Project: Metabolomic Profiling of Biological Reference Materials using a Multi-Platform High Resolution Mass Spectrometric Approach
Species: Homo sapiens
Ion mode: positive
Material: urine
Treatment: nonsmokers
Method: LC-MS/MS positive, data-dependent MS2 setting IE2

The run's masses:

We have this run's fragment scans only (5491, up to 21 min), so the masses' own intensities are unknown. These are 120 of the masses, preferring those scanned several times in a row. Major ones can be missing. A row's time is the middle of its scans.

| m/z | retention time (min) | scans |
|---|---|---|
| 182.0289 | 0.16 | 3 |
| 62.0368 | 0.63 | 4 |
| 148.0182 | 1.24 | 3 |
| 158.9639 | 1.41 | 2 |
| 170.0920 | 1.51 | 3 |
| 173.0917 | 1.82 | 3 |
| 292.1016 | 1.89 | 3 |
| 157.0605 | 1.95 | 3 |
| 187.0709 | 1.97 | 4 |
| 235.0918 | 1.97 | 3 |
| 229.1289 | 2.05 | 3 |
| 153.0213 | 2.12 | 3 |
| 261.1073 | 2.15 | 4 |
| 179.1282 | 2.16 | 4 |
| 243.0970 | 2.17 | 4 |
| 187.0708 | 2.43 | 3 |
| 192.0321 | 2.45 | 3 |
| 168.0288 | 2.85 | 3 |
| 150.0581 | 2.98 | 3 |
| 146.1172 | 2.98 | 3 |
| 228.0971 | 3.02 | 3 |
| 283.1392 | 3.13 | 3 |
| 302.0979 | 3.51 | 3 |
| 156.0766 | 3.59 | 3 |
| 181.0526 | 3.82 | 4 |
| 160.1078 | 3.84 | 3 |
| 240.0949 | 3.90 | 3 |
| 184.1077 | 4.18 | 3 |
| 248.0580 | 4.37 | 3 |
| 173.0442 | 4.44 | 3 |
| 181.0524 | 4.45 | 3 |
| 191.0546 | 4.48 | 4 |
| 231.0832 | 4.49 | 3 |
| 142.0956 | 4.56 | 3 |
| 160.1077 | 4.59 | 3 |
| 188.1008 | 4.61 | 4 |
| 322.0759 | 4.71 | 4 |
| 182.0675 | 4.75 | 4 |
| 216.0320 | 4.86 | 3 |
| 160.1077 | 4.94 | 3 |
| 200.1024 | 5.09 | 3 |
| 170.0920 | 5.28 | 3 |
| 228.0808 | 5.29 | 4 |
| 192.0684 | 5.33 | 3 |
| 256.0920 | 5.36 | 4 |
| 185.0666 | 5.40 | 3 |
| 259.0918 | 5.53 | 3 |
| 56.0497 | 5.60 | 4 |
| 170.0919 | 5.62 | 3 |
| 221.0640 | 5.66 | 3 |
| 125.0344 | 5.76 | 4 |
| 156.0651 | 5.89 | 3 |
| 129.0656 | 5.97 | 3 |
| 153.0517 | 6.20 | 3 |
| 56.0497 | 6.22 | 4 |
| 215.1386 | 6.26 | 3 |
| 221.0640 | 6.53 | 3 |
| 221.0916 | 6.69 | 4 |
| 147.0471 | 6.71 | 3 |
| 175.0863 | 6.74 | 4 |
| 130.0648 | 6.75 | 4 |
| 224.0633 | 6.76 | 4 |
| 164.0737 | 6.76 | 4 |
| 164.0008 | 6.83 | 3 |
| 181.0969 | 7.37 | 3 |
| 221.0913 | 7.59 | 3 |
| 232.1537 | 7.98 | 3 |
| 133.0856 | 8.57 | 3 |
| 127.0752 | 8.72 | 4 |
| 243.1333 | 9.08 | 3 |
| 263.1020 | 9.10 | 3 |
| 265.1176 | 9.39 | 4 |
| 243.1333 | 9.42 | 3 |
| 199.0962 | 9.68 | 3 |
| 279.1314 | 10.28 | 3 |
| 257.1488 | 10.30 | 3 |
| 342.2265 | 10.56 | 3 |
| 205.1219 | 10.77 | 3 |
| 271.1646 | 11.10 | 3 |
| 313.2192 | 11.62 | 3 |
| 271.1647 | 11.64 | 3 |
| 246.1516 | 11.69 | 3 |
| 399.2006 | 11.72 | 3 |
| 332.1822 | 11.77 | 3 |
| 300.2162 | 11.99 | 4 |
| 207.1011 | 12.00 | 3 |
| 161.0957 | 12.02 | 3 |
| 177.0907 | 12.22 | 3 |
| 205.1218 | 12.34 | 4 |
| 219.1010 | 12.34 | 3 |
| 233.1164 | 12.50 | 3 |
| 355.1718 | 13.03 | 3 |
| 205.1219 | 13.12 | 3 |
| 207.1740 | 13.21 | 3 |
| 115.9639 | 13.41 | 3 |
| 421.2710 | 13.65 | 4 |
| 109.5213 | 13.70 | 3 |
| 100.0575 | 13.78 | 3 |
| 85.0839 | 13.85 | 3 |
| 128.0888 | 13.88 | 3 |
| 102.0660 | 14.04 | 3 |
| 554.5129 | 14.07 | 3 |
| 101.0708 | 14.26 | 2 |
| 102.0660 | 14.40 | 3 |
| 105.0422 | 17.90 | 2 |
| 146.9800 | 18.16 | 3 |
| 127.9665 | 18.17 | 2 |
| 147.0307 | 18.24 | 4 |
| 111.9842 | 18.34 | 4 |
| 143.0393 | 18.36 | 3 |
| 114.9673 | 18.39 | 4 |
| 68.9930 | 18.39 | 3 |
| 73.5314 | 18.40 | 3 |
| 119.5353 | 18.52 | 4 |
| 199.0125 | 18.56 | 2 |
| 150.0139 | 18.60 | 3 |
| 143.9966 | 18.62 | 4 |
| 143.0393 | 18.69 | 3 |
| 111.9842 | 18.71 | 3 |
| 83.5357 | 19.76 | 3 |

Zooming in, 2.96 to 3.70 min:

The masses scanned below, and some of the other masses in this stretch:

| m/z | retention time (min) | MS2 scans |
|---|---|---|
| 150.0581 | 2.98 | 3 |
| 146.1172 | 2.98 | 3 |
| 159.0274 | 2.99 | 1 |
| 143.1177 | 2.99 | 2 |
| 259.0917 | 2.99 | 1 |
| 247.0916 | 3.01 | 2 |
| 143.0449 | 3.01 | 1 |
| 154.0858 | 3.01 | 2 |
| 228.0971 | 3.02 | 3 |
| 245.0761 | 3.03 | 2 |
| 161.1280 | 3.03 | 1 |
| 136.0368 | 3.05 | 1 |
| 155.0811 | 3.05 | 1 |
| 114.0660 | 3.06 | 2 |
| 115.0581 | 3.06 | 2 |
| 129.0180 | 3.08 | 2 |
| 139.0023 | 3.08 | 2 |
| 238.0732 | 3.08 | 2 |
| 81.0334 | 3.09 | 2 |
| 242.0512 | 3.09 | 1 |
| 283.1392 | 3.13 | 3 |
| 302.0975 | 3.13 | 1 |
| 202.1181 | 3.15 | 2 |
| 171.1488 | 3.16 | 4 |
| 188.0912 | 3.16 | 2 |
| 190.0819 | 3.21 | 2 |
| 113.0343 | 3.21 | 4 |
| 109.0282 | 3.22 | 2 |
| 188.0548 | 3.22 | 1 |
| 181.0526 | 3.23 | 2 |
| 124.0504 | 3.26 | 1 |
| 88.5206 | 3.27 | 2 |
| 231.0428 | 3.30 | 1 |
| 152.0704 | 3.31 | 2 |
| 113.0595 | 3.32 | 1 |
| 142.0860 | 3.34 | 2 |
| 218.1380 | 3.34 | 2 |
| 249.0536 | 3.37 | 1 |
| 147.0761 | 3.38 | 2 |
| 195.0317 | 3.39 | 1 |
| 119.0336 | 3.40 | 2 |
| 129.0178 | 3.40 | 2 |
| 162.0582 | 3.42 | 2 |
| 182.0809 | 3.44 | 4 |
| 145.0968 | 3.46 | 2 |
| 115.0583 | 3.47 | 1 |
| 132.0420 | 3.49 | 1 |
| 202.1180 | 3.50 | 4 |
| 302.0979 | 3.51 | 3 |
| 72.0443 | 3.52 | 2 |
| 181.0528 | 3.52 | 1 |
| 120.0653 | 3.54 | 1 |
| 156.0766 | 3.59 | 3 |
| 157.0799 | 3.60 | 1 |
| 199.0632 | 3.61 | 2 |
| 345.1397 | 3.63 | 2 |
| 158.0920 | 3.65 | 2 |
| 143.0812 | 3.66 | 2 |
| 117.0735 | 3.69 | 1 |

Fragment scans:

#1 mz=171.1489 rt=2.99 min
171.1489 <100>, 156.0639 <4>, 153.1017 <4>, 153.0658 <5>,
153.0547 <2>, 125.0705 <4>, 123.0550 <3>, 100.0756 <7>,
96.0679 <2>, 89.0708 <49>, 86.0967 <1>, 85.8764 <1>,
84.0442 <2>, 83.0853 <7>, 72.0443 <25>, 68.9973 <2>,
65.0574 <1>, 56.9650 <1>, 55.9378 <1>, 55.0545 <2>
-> Assigned ions: 100.0756 C5H10NO+, 89.0708 C3H9N2O+, 83.0853 C6H11+, 72.0443 C3H6NO+. Tentatively 3-Cyclohexyl-1,1-dimethylurea, CN(C)C(=O)NC1CCCCC1 or a related isomer (C9H18N2O, [M+H]+).
Candidates for C9H18N2O [M+H]+, with the chance of each: 32% 3-Cyclohexyl-1,1-dimethylurea, CN(C)C(=O)NC1CCCCC1 | 68% none of these

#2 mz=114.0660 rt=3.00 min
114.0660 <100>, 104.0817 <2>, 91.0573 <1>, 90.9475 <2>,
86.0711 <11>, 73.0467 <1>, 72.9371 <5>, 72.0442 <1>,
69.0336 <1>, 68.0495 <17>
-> Ion formula probably C4H8N3O+.

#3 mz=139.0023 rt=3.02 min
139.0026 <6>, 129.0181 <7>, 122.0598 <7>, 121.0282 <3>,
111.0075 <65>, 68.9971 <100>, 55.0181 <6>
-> Fragments: 111.0075 C5H3O3+, 68.9971 C3HO2+. Ion formula C6H3O4+; adduct and structure open.
Candidates for C6H4O5 [M+H-H2O]+, with the chance of each: 5% 2-hydroxy-6-oxopyran-4-carboxylic acid, O=C(O)c1cc(O)oc(=O)c1 | 5% 4-hydroxy-6-oxopyran-3-carboxylic acid, O=C(O)c1coc(=O)cc1O | 4% 4-hydroxy-6-oxopyran-2-carboxylic acid, O=C(O)c1cc(O)cc(=O)o1 | 86% none of these

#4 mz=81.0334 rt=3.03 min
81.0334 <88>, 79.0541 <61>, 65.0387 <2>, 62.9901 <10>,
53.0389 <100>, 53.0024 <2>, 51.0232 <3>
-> Ion formula C5H5O+; adduct and structure open.

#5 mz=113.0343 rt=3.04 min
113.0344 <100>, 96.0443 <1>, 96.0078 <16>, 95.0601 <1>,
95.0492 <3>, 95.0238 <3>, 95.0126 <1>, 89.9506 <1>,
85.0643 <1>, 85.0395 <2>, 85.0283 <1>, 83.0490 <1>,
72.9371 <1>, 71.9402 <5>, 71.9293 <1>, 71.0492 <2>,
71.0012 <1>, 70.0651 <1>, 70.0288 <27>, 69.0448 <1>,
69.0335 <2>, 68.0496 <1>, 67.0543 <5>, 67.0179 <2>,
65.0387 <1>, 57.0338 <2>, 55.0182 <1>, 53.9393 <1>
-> Level 3: C4H4N2O2 | [M+H]+ | Uracil or isomer | O=c1cc[nH]c(=O)[nH]1

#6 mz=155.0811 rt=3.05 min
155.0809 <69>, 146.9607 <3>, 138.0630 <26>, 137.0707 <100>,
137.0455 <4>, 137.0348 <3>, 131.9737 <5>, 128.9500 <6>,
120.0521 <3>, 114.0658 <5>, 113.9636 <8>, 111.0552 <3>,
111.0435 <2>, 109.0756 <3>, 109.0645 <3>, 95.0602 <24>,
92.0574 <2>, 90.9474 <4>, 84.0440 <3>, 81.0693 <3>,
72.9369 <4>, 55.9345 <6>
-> Likely formula C7H10N2O2 ([M+H]+, ion C7H11N2O2+).

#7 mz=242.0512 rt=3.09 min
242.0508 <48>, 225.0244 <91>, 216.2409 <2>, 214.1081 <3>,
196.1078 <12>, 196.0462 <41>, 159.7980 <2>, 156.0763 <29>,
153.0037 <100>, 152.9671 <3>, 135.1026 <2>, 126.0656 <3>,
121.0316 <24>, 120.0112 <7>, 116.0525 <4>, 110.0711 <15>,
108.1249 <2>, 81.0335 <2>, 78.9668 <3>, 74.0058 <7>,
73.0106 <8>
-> Likely formula C7H15NO4S2 ([M+H]+, ion C7H16NO4S2+).
Candidates for C7H15NO4S2 [M+H]+, with the chance of each: 13% 2-amino-3-(3-methylsulfonylpropylsulfanyl)propanoic acid, CS(=O)(=O)CCCSCC(N)C(=O)O (in silico) | 87% none of these

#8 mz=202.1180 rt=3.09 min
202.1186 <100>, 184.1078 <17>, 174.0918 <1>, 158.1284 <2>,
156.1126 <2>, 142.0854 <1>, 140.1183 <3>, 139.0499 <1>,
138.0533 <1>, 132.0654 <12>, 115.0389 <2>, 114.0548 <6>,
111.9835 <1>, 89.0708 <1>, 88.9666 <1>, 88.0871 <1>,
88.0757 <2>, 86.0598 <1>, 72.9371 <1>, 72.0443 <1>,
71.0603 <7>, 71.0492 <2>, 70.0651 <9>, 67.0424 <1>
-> Likely formula C8H15N3O3 ([M+H]+, ion C8H16N3O3+).
Candidates for C8H15N3O3 [M+H]+, with the chance of each: 20% 2-Oxo-5-(3,3-dimethylguanidine-1-yl)pentanoic acid, CN(C)C(N)=NCCCC(=O)C(=O)O | 9% 5-(3,3'-dimethylguanidino)-2-oxopentanoate, CN=C(NC)NCCCC(=O)C(=O)O | 71% none of these

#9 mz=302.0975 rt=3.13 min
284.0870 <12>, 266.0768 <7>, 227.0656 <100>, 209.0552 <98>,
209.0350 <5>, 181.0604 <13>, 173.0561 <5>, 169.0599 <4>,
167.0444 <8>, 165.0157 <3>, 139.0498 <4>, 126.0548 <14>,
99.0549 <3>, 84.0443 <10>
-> Ion formula C11H16N3O7+; adduct and structure open.

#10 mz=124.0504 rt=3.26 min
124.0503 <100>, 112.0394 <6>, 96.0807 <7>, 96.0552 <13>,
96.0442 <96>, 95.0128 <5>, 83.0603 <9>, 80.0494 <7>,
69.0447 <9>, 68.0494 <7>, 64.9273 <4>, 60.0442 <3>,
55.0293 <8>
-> Fragment formulas: 96.0552 C4H6N3+, 69.0447 C3H5N2+. Ion formula C5H6N3O+; adduct and structure open.

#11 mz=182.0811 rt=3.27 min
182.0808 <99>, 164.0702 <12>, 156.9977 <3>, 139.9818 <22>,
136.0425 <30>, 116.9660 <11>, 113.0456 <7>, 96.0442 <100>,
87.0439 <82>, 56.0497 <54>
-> Assigned ions: 96.0442 C5H6NO+, 87.0439 C4H7O2+, 56.0497 C3H6N+. Ion formula C9H12NO3+; adduct and structure open.
Candidates for C9H11NO3 [M+H]+, with the chance of each: 37% 4-(4-oxo-1-pyridinyl)butanoic acid, O=C(O)CCCn1ccc(=O)cc1 | 3% O=C([O-])CCC[n+]1cccc(O)c1 (in silico) | 60% none of these

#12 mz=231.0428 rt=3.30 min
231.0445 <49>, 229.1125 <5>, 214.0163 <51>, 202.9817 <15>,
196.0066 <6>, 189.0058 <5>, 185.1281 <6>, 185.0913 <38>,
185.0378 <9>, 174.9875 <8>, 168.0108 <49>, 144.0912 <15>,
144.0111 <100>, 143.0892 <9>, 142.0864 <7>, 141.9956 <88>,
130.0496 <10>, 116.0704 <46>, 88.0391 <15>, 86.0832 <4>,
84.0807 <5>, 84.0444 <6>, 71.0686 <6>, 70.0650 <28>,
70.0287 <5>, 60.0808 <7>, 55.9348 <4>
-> Likely formula C8H10N2O4S ([M+H]+, ion C8H11N2O4S+).

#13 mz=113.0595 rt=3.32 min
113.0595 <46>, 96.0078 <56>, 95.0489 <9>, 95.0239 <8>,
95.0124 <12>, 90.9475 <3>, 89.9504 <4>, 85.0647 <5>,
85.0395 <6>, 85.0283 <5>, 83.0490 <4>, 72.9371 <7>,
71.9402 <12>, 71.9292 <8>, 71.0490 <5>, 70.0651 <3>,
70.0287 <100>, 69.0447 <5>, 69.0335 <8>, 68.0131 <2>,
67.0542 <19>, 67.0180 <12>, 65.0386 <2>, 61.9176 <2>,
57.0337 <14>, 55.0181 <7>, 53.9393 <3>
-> Assigned ions: 95.0489 C6H7O+, 69.0335 C4H5O+, 67.0542 C5H7+, 67.0180 C4H3O+, 57.0337 C3H5O+, 55.0181 C3H3O+. Ion formula C6H9O2+; adduct and structure open.

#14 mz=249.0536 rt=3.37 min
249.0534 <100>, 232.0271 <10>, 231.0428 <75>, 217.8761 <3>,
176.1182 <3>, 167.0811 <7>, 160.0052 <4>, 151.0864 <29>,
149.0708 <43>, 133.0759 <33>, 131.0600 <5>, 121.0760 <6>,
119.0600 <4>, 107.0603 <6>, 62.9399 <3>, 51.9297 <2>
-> Peaks explained: 231.0428 C8H11N2O4S+, 149.0708 C8H9N2O+. Ion formula probably C8H13N2O5S+.

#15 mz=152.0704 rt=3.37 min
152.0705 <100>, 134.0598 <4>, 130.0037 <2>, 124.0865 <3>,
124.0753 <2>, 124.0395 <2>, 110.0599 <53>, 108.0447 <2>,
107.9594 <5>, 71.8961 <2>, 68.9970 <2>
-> Fragments: 134.0598 C8H8NO+, 110.0599 C6H8NO+, 108.0447 C6H6NO+. Ion formula C8H10NO2+; adduct and structure open.

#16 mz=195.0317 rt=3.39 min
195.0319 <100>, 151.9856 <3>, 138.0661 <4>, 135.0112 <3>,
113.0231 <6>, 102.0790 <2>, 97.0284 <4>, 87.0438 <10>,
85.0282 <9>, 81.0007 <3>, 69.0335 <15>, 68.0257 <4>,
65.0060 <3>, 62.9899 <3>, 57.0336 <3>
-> Ion formula probably C6H11O5S+.

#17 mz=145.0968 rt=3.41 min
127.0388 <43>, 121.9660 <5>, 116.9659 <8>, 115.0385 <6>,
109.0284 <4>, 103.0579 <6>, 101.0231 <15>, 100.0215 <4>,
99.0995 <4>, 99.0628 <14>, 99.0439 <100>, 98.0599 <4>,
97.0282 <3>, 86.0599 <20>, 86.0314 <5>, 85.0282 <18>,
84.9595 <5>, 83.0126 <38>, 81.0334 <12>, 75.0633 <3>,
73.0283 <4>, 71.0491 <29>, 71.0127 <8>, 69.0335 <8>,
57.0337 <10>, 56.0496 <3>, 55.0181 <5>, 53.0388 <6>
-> Ion formula C6H13N2O2+; adduct and structure open.

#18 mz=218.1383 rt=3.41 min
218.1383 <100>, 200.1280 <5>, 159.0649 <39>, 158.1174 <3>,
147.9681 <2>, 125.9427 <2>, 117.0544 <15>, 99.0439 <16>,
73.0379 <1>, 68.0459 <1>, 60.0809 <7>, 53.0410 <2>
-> Ion formula C10H20NO4+; adduct and structure open.

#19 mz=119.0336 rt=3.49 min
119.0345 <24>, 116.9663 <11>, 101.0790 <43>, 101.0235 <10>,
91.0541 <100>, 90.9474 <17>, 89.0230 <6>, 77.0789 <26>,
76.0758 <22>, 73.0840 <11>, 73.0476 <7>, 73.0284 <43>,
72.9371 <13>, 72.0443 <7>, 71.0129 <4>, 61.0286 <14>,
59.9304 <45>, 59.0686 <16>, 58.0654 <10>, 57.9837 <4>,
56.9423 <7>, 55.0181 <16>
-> Likely formula C4H6O4 ([M+H]+, ion C4H7O4+). Much of the strong signal is not assigned to this ion.

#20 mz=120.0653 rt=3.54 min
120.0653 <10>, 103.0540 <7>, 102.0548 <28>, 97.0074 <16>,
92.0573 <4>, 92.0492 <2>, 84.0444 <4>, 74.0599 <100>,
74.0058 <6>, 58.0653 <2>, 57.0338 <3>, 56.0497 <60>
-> Ion formula C4H10NO3+; adduct and structure open.

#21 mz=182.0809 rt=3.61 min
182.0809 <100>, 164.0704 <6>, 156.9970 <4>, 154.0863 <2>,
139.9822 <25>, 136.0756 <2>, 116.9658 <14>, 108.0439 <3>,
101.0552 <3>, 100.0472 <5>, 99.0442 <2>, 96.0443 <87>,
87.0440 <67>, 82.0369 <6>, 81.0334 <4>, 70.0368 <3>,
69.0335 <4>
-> Fragment formulas: 164.0704 C9H10NO2+, 96.0443 C5H6NO+, 87.0440 C4H7O2+, 69.0335 C4H5O+. Ion formula C9H12NO3+; adduct and structure open.
Candidates for C9H11NO3 [M+H]+, with the chance of each: 37% 4-(4-oxo-1-pyridinyl)butanoic acid, O=C(O)CCCn1ccc(=O)cc1 | 3% O=C([O-])CCC[n+]1cccc(O)c1 (in silico) | 60% none of these

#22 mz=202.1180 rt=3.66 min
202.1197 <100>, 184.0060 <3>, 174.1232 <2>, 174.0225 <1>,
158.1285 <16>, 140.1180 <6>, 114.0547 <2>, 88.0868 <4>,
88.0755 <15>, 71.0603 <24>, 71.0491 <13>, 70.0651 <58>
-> Peaks explained: 158.1285 C7H16N3O+, 71.0603 C3H7N2+, 70.0651 C4H8N+. Level 3: C8H15N3O3 | [M+H]+ | 2-Oxo-5-(3,3-dimethylguanidine-1-yl)pentanoic acid or isomer | CN(C)C(=N)NCCCC(=O)C(=O)O

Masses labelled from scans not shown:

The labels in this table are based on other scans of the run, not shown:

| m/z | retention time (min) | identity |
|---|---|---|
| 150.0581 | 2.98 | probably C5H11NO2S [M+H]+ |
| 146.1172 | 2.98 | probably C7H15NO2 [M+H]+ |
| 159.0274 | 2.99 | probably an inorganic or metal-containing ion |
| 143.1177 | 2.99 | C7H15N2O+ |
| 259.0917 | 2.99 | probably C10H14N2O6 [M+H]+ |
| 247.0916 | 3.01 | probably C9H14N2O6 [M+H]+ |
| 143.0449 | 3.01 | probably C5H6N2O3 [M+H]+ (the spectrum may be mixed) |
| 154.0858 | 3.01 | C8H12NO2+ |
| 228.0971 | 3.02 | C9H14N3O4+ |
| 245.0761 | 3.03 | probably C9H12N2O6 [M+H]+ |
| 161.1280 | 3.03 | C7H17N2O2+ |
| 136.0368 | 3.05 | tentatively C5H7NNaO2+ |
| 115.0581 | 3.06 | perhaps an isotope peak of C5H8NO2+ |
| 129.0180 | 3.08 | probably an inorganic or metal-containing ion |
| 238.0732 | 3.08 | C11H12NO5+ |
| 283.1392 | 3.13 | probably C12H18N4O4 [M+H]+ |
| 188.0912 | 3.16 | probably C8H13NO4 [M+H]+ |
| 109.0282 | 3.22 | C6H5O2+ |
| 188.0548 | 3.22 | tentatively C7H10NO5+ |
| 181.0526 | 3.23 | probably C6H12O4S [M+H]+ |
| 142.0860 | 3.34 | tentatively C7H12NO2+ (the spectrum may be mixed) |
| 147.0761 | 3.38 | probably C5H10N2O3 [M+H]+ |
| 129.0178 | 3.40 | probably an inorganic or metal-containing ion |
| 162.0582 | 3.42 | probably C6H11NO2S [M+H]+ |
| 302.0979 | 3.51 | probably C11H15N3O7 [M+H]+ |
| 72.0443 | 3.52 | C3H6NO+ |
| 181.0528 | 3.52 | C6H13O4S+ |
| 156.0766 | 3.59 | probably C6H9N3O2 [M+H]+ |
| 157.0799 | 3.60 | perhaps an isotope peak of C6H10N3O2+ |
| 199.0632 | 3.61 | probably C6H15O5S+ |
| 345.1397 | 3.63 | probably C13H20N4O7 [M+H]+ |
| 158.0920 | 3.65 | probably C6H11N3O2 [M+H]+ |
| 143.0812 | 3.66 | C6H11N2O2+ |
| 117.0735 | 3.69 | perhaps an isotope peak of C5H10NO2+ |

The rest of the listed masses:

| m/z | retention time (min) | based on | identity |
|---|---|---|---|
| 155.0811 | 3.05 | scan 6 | probably C7H10N2O2 [M+H]+ |
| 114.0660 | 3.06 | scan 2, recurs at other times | tentatively C4H8N3O+ (perhaps background, or a peak's tail) |
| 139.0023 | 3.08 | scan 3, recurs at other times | C6H3O4+ (perhaps background, or a peak's tail) |
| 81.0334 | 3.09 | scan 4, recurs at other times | C5H5O+ (perhaps background, or a peak's tail) |
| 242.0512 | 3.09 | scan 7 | probably C7H15NO4S2 [M+H]+ |
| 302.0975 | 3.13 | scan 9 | C11H16N3O7+ |
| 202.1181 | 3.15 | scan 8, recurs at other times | probably C8H15N3O3 [M+H]+ (perhaps background, or a peak's tail) |
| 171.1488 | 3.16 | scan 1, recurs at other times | tentatively 3-Cyclohexyl-1,1-dimethylurea or an isomer, C9H18N2O [M+H]+ (perhaps background, or a peak's tail) |
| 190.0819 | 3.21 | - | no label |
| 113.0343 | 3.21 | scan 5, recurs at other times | tentatively Uracil or an isomer, C4H4N2O2 [M+H]+ (perhaps background, or a peak's tail) |
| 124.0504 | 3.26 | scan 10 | probably C5H6N3O+ |
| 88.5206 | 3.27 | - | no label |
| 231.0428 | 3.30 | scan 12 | probably C8H10N2O4S [M+H]+ |
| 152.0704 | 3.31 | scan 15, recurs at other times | C8H10NO2+ (perhaps background, or a peak's tail) |
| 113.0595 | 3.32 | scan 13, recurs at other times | probably C6H9O2+ (perhaps background, or a peak's tail) |
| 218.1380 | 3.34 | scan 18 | C10H20NO4+ |
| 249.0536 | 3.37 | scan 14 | tentatively C8H13N2O5S+ |
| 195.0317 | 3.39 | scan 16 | tentatively C6H11O5S+ |
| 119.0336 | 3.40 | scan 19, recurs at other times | probably C4H6O4 [M+H]+ (the spectrum may be mixed) (perhaps background, or a peak's tail) |
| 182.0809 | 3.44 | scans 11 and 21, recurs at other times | C9H12NO3+ (perhaps background, or a peak's tail) |
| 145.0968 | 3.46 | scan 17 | C6H13N2O2+ |
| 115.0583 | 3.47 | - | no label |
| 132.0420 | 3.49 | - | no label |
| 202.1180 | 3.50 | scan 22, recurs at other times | tentatively 2-Oxo-5-(3,3-dimethylguanidine-1-yl)pentanoic acid or an isomer, C8H15N3O3 [M+H]+ (perhaps background, or a peak's tail) |
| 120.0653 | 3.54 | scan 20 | C4H10NO3+ |